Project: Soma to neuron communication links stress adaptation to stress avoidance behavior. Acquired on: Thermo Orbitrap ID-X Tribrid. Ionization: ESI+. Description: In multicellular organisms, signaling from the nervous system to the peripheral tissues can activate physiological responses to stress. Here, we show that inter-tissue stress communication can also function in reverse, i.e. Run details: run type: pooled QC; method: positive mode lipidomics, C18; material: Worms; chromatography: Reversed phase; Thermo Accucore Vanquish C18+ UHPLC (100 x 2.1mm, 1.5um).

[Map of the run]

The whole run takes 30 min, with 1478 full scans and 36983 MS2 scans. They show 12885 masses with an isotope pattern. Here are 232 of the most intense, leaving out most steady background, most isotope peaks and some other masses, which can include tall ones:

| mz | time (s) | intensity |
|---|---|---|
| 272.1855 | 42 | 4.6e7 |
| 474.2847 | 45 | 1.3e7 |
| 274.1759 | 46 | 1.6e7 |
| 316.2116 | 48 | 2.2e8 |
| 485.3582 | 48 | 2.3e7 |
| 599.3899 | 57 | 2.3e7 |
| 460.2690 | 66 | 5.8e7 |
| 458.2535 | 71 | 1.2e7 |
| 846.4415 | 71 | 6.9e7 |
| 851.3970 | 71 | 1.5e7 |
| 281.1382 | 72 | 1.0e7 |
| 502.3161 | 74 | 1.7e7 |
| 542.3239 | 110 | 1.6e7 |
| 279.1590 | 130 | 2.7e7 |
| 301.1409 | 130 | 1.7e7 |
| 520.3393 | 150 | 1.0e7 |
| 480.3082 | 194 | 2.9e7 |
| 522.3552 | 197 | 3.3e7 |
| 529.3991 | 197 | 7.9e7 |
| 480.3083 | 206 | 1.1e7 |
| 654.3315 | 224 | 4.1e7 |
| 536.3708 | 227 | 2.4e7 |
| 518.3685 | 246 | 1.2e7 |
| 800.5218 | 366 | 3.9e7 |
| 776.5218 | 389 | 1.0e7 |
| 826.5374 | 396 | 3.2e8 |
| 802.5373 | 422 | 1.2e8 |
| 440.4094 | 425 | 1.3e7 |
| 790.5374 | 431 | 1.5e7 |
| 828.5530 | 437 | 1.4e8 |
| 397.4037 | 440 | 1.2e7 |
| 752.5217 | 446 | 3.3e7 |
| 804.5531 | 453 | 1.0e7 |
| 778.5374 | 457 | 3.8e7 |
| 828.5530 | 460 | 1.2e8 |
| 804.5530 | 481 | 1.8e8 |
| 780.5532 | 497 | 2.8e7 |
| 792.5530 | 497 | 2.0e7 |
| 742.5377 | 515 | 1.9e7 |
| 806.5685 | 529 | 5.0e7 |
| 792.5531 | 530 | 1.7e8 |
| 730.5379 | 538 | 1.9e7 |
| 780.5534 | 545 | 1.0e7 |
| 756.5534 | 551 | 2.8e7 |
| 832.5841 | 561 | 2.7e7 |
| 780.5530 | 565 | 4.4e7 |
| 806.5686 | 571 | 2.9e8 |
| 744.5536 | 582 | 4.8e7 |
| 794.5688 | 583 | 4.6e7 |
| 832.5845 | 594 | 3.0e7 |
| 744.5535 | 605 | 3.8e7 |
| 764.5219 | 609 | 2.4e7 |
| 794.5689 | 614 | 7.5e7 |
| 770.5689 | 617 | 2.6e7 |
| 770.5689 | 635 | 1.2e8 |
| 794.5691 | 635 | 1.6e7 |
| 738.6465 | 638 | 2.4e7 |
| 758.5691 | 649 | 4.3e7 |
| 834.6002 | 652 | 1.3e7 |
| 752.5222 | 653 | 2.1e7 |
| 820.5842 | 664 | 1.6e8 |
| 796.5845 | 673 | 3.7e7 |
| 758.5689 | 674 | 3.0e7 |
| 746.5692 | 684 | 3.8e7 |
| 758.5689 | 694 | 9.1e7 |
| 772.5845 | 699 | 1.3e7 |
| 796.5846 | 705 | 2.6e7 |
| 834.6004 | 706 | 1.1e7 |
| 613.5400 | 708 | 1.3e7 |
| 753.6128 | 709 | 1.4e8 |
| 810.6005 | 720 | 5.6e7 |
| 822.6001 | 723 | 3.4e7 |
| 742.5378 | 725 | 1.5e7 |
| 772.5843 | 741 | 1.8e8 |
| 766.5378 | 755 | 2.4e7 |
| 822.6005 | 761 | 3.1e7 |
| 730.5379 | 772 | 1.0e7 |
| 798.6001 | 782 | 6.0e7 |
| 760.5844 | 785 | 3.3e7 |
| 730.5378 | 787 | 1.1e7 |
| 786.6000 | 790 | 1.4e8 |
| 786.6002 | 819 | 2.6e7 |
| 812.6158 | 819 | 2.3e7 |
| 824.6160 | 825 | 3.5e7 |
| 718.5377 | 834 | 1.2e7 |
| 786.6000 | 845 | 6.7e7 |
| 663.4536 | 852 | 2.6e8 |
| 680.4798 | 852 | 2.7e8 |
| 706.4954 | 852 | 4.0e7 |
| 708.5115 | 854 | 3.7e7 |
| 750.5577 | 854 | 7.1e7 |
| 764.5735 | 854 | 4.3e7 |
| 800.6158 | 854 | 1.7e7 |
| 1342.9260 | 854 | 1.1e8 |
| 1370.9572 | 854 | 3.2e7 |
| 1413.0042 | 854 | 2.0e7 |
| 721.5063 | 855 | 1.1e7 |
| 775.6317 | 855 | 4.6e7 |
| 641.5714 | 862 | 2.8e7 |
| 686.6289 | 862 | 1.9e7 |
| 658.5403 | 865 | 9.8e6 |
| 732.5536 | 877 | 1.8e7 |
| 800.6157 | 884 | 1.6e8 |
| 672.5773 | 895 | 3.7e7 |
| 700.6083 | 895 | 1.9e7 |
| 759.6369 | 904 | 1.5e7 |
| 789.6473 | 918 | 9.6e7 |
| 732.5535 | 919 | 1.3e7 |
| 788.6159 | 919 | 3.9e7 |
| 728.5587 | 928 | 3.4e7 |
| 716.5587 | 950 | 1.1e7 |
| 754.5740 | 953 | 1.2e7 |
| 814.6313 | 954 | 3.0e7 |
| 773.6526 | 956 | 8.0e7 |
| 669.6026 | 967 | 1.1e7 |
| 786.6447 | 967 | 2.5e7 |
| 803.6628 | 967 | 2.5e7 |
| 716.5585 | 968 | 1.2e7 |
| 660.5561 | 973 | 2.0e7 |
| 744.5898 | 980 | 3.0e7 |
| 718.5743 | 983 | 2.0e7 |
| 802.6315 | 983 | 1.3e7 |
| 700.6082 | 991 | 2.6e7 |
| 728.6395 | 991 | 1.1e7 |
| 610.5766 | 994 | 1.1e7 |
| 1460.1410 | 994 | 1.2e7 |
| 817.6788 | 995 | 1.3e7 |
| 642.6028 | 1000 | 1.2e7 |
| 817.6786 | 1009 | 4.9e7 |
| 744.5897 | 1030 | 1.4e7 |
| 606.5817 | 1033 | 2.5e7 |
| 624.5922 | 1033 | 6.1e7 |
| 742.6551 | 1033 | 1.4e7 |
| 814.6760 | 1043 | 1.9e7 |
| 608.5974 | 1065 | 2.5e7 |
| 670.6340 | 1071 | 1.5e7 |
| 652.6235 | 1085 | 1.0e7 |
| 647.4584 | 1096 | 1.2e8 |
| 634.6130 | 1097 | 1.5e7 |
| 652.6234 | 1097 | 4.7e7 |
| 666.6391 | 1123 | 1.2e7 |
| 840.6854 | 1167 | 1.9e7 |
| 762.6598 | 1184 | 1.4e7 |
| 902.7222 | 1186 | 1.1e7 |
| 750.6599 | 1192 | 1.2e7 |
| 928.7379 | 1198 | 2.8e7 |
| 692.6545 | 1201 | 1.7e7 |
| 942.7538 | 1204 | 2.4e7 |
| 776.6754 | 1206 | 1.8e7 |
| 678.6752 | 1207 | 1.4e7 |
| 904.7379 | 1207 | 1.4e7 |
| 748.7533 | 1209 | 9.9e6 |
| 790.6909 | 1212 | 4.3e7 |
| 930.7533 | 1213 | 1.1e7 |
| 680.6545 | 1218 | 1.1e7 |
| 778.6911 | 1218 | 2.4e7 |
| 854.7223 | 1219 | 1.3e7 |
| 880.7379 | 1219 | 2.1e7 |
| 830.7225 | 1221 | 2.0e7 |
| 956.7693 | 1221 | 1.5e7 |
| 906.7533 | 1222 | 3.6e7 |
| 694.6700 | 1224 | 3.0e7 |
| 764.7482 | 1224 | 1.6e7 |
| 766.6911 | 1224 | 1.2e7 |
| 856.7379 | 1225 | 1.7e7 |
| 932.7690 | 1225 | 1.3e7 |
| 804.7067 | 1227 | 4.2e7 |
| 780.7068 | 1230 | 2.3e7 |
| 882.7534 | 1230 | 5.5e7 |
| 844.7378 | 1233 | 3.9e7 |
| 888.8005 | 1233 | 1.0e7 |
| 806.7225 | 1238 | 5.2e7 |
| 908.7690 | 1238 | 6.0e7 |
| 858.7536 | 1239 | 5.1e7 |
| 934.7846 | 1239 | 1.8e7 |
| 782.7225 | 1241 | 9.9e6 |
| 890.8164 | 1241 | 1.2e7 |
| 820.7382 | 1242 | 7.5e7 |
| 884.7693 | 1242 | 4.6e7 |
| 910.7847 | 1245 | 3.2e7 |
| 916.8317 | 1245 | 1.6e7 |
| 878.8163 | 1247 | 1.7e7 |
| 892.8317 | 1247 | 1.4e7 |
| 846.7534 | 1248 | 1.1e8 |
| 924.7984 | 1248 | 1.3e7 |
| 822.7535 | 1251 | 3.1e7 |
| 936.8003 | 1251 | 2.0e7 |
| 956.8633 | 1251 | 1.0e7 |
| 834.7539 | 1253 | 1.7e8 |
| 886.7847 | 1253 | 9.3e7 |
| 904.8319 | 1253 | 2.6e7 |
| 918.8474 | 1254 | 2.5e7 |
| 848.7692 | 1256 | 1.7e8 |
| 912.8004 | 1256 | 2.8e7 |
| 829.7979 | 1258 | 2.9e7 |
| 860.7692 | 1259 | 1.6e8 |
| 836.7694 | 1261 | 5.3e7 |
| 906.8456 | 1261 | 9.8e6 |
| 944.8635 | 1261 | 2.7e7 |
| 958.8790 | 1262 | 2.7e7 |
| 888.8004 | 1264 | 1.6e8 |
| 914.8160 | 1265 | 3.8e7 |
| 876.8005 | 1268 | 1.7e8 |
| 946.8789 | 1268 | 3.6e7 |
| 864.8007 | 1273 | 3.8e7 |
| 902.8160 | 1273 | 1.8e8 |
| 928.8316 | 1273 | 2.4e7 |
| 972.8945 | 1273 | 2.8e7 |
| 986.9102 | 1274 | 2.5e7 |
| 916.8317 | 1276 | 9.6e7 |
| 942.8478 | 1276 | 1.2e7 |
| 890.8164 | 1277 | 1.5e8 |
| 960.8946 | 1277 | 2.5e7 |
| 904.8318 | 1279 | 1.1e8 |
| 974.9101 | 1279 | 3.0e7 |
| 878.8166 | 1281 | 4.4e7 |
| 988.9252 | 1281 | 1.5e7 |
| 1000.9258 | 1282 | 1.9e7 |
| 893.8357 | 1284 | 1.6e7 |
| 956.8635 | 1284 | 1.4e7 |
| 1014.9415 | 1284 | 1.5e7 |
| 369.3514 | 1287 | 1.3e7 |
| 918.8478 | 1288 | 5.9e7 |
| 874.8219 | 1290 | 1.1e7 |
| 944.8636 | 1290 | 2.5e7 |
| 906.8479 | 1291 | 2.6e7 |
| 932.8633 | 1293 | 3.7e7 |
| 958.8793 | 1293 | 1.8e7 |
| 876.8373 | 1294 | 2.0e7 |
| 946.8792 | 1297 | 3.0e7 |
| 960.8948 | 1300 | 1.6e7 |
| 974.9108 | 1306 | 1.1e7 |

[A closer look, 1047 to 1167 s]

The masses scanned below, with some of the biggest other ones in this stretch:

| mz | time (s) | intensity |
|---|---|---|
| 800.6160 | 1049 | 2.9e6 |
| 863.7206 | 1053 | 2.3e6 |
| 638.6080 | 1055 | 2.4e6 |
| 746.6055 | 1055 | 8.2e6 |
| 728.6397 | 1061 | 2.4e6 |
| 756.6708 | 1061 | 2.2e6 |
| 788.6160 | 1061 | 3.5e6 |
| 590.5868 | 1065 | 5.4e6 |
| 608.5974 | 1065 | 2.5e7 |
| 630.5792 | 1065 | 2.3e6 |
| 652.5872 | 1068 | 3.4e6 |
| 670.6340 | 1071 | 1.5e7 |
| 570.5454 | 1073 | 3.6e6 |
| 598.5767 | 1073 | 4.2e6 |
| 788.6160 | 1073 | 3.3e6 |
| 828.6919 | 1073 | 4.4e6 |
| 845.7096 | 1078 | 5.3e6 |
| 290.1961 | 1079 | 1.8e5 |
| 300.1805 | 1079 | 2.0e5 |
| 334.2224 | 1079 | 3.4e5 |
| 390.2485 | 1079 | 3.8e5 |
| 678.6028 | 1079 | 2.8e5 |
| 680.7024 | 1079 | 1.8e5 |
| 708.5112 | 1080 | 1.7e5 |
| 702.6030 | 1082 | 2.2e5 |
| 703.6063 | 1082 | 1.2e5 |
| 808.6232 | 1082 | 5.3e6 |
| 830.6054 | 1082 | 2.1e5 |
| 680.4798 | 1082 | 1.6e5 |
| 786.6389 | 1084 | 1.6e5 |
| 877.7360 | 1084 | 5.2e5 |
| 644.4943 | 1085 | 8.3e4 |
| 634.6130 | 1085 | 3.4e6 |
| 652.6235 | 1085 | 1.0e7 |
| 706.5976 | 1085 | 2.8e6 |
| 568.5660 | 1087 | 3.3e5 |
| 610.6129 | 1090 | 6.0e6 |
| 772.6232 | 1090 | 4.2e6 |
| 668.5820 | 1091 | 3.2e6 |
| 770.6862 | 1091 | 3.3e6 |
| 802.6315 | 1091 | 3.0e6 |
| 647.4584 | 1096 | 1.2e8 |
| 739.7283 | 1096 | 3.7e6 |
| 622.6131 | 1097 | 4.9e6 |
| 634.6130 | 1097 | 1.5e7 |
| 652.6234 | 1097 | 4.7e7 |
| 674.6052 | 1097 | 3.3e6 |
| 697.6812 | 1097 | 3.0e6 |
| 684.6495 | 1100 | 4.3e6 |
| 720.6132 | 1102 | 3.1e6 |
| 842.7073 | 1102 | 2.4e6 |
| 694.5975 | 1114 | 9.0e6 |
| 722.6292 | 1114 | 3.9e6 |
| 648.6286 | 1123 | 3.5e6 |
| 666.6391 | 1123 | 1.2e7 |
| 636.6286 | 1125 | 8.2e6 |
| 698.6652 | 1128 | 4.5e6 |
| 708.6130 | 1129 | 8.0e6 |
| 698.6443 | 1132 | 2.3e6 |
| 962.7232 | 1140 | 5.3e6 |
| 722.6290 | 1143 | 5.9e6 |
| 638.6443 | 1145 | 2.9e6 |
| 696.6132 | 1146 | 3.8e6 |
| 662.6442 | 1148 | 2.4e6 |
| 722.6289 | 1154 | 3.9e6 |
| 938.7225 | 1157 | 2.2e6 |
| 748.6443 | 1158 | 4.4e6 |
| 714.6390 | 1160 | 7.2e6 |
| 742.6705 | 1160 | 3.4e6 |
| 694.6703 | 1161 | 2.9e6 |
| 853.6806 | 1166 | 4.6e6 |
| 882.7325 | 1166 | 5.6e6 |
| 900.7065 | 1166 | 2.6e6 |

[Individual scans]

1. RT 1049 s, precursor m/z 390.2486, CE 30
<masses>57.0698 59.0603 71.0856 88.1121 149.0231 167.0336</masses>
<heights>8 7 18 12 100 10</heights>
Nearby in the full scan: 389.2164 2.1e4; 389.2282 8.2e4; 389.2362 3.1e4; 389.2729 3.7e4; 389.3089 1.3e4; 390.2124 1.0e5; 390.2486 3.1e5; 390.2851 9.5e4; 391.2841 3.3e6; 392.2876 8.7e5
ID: Small ions: 88.1121 C5H14N+, 71.0856 C5H11+, 59.0603 C2H7N2+, 57.0698 C4H9+.

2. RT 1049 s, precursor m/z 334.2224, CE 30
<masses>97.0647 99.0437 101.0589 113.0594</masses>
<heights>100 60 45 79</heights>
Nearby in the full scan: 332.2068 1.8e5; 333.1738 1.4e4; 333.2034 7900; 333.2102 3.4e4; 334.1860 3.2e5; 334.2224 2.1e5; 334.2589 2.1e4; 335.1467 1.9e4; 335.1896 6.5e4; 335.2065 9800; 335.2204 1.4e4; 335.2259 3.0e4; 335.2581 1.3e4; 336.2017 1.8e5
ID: Tentative composition C16H32NO6+. The spectrum may be mixed.
Assigned peaks: 113.0594: C6H9O2+; 101.0589: C5H9O2+; 99.0437: C5H7O2+; 97.0647: C6H9O+

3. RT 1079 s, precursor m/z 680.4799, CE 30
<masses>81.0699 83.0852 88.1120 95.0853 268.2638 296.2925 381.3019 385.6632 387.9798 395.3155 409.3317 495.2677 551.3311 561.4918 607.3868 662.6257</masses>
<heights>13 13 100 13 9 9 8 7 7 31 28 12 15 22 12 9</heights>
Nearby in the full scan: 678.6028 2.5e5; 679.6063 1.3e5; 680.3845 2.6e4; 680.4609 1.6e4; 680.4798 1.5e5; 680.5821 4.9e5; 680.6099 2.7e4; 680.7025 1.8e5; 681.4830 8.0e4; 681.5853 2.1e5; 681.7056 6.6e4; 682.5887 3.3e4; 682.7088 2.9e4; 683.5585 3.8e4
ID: Ion formula C42H67NO4P+; adduct and structure open. This ion alone may not settle the call.
Assigned peaks: 268.2638: C17H34NO+; 95.0853: C7H11+; 83.0852: C6H11+; 81.0699: C6H9+

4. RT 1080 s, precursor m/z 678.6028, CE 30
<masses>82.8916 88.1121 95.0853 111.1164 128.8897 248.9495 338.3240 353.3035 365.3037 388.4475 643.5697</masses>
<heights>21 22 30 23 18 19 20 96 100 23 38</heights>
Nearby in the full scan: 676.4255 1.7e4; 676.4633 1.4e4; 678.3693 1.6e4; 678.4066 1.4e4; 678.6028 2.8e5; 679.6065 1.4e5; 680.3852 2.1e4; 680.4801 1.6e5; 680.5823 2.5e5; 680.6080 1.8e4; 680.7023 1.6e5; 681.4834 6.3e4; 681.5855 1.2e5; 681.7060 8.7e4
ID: Ion formula C42H80NO5+; adduct and structure open. Likely class: Glycerolipids.
Assigned peaks: 365.3037: C23H41O3+; 353.3035: C22H41O3+; 111.1164: C8H15+; 95.0853: C7H11+

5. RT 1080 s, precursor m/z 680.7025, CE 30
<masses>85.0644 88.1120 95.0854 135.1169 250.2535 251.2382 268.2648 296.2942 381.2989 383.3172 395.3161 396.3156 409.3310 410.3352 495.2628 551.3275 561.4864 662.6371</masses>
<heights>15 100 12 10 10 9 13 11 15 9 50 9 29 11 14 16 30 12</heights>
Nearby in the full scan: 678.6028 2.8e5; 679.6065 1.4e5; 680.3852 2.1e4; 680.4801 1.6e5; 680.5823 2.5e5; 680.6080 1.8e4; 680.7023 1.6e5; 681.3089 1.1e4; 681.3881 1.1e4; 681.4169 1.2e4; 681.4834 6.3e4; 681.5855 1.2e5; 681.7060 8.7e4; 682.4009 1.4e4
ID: Small ions: 135.1169 C10H15+, 95.0854 C7H11+, 88.1120 C5H14N+, 85.0644 C5H9O+. The spectrum may be mixed.

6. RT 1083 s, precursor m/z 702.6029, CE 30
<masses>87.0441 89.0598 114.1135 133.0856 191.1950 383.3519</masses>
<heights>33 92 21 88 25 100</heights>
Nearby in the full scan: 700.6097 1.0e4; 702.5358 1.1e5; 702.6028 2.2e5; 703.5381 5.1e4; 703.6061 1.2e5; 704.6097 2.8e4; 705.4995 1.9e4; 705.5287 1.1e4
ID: Tentative composition C44H80NO5+.
Assigned peaks: 383.3519: C24H47O3+; 87.0441: C4H7O2+

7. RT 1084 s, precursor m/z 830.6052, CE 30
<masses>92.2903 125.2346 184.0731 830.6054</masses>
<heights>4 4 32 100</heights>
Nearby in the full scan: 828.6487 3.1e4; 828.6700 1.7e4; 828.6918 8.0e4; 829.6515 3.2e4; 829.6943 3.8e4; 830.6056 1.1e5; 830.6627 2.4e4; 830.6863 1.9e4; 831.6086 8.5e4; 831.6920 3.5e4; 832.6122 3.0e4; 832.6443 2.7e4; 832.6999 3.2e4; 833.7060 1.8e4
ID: Tentative composition C49H85NO7P+.
Assigned peaks: 830.6054: precursor; 184.0731: C5H15NO4P+

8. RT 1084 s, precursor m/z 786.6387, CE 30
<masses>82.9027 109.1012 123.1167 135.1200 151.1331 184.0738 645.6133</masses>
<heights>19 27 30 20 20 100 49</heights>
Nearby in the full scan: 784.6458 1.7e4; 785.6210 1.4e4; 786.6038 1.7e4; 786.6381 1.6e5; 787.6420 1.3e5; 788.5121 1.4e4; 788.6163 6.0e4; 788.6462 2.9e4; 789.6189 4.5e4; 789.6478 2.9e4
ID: Formula only (level 4): ion C45H89NO7P+; adduct uncertain.
Assigned peaks: 184.0738: C5H15NO4P+; 123.1167: C9H15+; 109.1012: C8H13+

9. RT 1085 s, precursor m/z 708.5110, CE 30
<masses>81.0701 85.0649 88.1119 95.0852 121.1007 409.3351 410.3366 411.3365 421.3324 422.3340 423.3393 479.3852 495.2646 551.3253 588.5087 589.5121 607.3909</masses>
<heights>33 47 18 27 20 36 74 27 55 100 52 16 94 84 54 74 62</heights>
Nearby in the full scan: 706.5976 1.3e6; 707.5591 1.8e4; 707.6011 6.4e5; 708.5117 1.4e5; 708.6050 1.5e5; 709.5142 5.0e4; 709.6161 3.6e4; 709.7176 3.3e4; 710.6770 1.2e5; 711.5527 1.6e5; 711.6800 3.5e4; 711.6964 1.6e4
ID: Small ions: 121.1007 C9H13+, 95.0852 C7H11+, 88.1119 C5H14N+, 85.0649 C5H9O+, 81.0701 C6H9+. The spectrum may be mixed.

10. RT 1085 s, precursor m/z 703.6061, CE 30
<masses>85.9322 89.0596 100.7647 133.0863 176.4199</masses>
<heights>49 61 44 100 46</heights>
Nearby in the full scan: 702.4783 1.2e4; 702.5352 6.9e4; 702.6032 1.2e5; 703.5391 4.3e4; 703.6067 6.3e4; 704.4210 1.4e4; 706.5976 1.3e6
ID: Tentative composition C44H80NO5+.

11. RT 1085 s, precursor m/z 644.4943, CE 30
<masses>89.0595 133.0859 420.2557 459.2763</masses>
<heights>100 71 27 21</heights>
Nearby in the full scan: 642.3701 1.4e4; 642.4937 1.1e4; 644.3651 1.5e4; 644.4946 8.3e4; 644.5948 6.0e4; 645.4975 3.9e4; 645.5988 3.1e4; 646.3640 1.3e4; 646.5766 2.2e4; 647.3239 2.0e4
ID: Tentatively CCCCCCCCCCCCOCCOCCOCCOCCOCCOCCOCCOCCOCCOCCO or a related isomer (C32H66O11, [M+NH4]+). Likely class: Organooxygen compounds.
Assigned peaks: 133.0859: C6H13O3+; 89.0595: C4H9O2+

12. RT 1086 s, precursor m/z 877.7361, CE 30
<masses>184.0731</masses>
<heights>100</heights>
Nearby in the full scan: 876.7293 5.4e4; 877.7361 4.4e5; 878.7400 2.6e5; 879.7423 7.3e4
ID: Ion formula C49H102N2O8P+; adduct and structure open.
Assigned peaks: 184.0731: C5H15NO4P+

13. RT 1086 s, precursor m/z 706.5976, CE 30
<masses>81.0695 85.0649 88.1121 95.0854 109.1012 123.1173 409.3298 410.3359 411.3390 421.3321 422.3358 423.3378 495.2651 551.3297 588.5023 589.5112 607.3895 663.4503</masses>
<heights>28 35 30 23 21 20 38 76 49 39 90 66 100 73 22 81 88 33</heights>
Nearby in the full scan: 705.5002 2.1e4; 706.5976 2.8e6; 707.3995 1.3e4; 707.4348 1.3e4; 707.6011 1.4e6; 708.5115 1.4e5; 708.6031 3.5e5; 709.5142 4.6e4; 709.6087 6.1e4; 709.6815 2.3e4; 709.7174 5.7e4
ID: Tentative composition C43H80NO6+.

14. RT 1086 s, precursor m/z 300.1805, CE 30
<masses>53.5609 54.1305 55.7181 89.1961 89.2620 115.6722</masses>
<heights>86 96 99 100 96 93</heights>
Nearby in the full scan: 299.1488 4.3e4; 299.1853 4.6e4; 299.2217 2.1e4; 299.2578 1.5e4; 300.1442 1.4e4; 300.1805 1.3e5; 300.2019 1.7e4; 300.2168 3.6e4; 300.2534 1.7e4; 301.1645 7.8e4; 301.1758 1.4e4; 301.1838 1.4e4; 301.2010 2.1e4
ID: Ion formula C15H26NO5+; adduct and structure open. A better scan would help confirm this. Much of the strong signal is not assigned to this ion.

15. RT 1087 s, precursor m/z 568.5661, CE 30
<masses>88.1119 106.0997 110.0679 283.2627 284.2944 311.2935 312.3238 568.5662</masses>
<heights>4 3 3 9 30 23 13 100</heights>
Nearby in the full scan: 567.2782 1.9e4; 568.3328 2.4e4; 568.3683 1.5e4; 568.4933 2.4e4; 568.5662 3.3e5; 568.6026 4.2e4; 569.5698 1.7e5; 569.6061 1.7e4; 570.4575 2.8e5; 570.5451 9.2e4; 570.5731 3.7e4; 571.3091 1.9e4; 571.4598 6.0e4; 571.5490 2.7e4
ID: Ion formula C36H74NO3+; adduct and structure open. Likely class: Fatty Acyls.
Assigned peaks: 568.5662: precursor; 311.2935: C20H39O2+; 284.2944: C18H38NO+; 283.2627: C18H35O2+

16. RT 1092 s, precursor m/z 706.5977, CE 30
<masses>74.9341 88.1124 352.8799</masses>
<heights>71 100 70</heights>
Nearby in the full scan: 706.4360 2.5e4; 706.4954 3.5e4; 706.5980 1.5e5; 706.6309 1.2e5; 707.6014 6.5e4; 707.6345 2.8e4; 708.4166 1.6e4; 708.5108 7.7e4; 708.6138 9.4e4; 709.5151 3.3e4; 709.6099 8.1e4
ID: Ion formula C43H80NO6+; adduct and structure open. A better scan would help confirm this. The spectrum may be mixed.

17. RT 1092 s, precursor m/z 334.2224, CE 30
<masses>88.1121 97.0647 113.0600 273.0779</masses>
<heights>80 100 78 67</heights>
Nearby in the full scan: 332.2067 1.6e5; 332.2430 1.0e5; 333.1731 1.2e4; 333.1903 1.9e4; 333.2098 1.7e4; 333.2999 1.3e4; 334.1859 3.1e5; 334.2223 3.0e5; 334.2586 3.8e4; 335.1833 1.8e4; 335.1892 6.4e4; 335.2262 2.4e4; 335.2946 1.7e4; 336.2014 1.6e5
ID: Tentative composition C16H32NO6+. The spectrum may be mixed.
Assigned peaks: 113.0600: C6H9O2+; 97.0647: C6H9O+; 88.1121: C5H14N+

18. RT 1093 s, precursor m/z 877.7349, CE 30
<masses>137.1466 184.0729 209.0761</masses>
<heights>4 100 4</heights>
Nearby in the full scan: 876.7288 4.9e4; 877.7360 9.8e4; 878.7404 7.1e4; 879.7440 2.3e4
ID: Ion formula C49H102N2O8P+; adduct and structure open. A better scan would help confirm this.
Assigned peaks: 184.0729: C5H15NO4P+

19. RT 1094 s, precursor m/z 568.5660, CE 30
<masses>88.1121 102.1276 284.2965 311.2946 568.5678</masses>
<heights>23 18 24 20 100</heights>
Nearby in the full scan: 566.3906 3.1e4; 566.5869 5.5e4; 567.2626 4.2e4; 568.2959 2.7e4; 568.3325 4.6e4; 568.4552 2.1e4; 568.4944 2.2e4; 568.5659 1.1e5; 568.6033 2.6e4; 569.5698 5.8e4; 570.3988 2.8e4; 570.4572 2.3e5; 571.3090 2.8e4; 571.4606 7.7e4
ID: Tentative composition C36H74NO3+. A better scan would help confirm this. The spectrum may be mixed.
Assigned peaks: 568.5678: precursor; 311.2946: C20H39O2+; 102.1276: C6H16N+; 88.1121: C5H14N+

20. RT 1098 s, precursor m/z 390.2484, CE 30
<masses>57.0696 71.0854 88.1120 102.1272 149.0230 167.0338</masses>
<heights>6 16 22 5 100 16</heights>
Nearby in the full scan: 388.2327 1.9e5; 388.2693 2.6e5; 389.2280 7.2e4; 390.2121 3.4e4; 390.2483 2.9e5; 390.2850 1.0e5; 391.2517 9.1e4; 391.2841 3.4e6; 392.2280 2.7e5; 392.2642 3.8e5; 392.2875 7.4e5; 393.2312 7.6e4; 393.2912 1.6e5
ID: Small ions: 102.1272 C6H16N+, 88.1120 C5H14N+, 71.0854 C5H11+, 57.0696 C4H9+.

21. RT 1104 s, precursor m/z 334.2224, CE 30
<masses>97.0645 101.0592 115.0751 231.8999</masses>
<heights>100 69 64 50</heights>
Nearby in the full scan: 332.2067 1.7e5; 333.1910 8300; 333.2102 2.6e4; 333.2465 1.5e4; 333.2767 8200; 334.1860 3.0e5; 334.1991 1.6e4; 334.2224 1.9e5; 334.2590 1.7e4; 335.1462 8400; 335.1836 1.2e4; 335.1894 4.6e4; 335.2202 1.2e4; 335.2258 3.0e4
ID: Ion formula C16H32NO6+; adduct and structure open.
Assigned peaks: 115.0751: C6H11O2+; 101.0592: C5H9O2+; 97.0645: C6H9O+

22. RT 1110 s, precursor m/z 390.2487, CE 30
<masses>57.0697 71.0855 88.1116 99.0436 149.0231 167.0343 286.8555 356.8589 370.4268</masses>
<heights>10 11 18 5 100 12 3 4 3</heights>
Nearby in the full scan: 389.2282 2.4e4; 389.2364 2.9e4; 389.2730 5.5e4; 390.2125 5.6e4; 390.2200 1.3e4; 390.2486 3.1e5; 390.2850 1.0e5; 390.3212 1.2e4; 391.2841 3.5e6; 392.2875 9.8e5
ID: Tentative composition C19H36NO7+. This ion alone may not settle the call.
Assigned peaks: 167.0343: C8H7O4+; 149.0231: C8H5O3+; 99.0436: C5H7O2+; 88.1116: C5H14N+; 71.0855: C5H11+; 57.0697: C4H9+

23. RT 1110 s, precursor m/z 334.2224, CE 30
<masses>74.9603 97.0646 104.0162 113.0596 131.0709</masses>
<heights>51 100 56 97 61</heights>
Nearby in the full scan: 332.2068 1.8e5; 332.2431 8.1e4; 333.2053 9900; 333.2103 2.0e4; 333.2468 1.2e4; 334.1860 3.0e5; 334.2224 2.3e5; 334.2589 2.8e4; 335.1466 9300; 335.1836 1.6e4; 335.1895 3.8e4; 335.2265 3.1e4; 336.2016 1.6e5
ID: Tentative composition C16H32NO6+. A better scan would help confirm this. The spectrum may be mixed.
Assigned peaks: 131.0709: C6H11O3+; 113.0596: C6H9O2+; 97.0646: C6H9O+

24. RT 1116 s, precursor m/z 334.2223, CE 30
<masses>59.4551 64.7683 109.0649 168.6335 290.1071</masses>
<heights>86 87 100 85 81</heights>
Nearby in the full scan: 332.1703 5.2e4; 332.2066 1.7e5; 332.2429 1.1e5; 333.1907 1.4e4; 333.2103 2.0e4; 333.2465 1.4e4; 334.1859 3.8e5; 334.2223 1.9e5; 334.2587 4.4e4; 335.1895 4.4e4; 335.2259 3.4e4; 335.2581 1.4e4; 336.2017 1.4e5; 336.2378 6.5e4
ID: Tentative composition C16H32NO6+. A better scan would help confirm this. Much of the strong signal is not assigned to this ion. The spectrum may be mixed.

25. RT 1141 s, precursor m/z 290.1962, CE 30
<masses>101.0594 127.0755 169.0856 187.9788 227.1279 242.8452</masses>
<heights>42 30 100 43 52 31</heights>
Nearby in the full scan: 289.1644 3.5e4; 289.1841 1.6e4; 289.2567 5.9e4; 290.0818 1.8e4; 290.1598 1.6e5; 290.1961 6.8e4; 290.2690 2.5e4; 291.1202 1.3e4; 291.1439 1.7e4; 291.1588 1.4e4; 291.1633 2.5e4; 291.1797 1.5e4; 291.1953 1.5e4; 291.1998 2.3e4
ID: C14H28NO5+; most likely C14H24O5 as [M+NH4]+. No structure assigned. The spectrum may be mixed.

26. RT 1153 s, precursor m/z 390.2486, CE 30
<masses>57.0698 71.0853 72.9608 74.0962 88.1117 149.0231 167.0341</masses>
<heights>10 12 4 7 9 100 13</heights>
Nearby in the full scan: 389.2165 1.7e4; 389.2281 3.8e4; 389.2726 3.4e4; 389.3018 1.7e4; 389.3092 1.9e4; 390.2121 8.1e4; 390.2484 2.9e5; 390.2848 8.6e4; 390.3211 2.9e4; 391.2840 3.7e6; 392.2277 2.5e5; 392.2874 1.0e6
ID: Tentative composition C19H36NO7+. This ion alone may not settle the call.
Assigned peaks: 167.0341: C8H7O4+; 149.0231: C8H5O3+; 88.1117: C5H14N+; 74.0962: C4H12N+; 71.0853: C5H11+; 57.0698: C4H9+

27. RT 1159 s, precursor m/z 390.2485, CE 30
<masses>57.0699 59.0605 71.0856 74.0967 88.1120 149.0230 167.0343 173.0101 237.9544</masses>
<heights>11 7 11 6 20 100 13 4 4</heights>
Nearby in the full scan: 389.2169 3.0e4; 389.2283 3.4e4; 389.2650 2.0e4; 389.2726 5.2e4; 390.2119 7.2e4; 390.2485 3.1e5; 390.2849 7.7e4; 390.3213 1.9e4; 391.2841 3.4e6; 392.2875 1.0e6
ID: Small ions: 88.1120 C5H14N+, 74.0967 C4H12N+, 71.0856 C5H11+, 59.0605 C2H7N2+, 57.0699 C4H9+.

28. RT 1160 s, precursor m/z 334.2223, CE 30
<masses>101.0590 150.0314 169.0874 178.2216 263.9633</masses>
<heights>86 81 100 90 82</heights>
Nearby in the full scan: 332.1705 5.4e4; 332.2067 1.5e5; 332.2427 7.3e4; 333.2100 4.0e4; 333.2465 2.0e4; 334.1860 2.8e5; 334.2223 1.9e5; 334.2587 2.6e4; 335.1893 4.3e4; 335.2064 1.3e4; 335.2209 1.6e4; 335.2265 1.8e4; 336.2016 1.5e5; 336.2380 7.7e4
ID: Tentative composition C16H32NO6+. A better scan would help confirm this. The spectrum may be mixed.
Assigned peaks: 169.0874: C12H11N+•; 150.0314: C8H6O3+•; 101.0590: C5H9O2+

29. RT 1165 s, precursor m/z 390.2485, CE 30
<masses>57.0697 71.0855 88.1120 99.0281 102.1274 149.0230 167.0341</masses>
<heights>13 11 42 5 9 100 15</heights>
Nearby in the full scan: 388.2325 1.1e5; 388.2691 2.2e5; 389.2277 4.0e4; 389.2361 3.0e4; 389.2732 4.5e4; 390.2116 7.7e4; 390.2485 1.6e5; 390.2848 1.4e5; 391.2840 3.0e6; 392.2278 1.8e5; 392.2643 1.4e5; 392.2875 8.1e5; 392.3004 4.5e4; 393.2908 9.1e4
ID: Small ions: 102.1274 C6H16N+, 88.1120 C5H14N+, 71.0855 C5H11+, 57.0697 C4H9+. The spectrum may be mixed.

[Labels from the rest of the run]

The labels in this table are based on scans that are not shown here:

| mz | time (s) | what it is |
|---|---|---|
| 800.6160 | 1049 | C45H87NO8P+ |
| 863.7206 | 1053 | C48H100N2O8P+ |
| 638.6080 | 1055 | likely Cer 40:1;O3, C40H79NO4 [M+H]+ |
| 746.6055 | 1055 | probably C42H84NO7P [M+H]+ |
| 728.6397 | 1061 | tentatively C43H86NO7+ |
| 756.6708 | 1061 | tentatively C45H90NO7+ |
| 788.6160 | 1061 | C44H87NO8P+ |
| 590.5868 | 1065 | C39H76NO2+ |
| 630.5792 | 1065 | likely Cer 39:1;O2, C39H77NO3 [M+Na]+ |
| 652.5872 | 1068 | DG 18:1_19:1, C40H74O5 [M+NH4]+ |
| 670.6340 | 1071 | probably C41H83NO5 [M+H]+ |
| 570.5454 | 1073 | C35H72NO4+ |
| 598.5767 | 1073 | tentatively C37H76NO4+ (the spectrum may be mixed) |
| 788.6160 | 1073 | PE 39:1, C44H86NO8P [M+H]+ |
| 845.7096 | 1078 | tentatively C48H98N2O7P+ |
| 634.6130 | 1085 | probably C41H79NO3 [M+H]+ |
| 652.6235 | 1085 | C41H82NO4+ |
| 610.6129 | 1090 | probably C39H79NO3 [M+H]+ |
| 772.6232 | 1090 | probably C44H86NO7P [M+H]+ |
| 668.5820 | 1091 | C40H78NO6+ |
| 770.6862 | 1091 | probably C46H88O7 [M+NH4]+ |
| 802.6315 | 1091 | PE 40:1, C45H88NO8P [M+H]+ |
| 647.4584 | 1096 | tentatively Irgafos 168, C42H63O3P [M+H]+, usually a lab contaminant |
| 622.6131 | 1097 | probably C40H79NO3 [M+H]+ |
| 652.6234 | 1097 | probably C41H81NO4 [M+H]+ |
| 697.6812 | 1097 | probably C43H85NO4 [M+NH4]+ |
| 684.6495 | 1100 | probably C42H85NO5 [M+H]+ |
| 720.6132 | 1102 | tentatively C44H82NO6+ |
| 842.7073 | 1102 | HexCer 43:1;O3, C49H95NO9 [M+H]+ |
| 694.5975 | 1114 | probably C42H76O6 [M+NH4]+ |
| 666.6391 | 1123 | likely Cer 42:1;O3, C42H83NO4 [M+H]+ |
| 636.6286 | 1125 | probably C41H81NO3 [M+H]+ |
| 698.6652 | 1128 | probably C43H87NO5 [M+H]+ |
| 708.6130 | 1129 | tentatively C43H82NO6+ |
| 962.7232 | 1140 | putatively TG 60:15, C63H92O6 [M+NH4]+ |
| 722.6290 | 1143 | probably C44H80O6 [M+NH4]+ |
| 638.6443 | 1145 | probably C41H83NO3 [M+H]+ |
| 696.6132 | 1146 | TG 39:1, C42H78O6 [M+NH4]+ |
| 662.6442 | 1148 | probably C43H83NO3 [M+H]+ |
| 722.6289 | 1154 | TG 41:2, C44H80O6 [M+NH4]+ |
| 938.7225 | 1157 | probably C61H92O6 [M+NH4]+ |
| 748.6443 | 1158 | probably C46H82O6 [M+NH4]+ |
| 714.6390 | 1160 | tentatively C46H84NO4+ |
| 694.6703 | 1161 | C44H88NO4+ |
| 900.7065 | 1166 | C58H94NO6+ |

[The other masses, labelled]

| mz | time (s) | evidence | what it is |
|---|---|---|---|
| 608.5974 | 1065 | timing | probably [M+H]+ of the molecule that gives 630.5792 (likely Cer 39:1;O2) |
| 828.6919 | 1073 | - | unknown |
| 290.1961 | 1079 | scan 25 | probably C14H24O5 [M+NH4]+ (the spectrum may be mixed) |
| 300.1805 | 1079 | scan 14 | probably C15H26NO5+ (the spectrum may be mixed) |
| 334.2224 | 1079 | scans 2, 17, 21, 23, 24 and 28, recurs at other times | tentatively C16H32NO6+ (the spectrum may be mixed) (perhaps background, or a peak's tail) |
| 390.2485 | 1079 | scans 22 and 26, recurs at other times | tentatively C19H36NO7+ (perhaps background, or a peak's tail) |
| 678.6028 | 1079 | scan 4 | C42H80NO5+ |
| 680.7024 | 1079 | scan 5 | unknown |
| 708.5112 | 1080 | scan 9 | unknown |
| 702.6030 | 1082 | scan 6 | tentatively C44H80NO5+ |
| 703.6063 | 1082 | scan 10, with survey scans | probably an isotope peak of 702.6030 |
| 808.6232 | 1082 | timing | probably [M+Na]+ of the molecule that gives 786.6389 (C45H88NO7P) |
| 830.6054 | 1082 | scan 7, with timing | tentatively C49H85NO7P+, though it may just be [M+2Na-H]+ of the molecule that gives 786.6389 (C45H88NO7P) |
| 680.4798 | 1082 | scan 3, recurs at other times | probably C42H67NO4P+ (perhaps background, or a peak's tail) |
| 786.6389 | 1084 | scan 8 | C45H89NO7P+, which with 808.6232 fits [M+H]+ of C45H88NO7P |
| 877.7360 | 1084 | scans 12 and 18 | C49H102N2O8P+ |
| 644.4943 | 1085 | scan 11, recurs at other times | tentatively CCCCCCCCCCCCOCCOCCOCCOCCOCCOCCOCCOCCOCCOCCO or an isomer, C32H66O11 [M+NH4]+, usually a lab contaminant (perhaps background, or a peak's tail) |
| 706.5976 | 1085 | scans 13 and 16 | tentatively C43H80NO6+ |
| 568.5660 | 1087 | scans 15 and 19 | C36H74NO3+ |
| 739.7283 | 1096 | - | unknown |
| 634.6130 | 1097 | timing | probably [M+H-H2O]+ of the molecule that gives 652.6234 (C41H81NO4) |
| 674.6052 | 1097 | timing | probably [M+Na]+ of the molecule that gives 652.6234 (C41H81NO4) |
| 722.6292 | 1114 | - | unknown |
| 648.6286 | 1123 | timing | probably [M+H-H2O]+ of the molecule that gives 666.6391 (likely Cer 42:1;O3) |
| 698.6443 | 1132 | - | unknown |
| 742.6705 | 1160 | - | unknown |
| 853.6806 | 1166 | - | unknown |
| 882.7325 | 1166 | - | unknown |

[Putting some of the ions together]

- At 1065 s, 2 masses probably come from one molecule, likely Cer 39:1;O2 (C39H77NO3): 630.5792 [M+Na]+ and 608.5974 [M+H]+.
- At 1084 s, 2 masses probably come from one molecule, C45H88NO7P: 786.6389 [M+H]+ and 808.6232 [M+Na]+.
- At 1097 s, 3 masses probably come from one molecule, C41H81NO4: 652.6234 [M+H]+, 674.6052 [M+Na]+ and 634.6130 [M+H-H2O]+.
- At 1123 s, 2 masses probably come from one molecule, likely Cer 42:1;O3 (C42H83NO4): 666.6391 [M+H]+ and 648.6286 [M+H-H2O]+.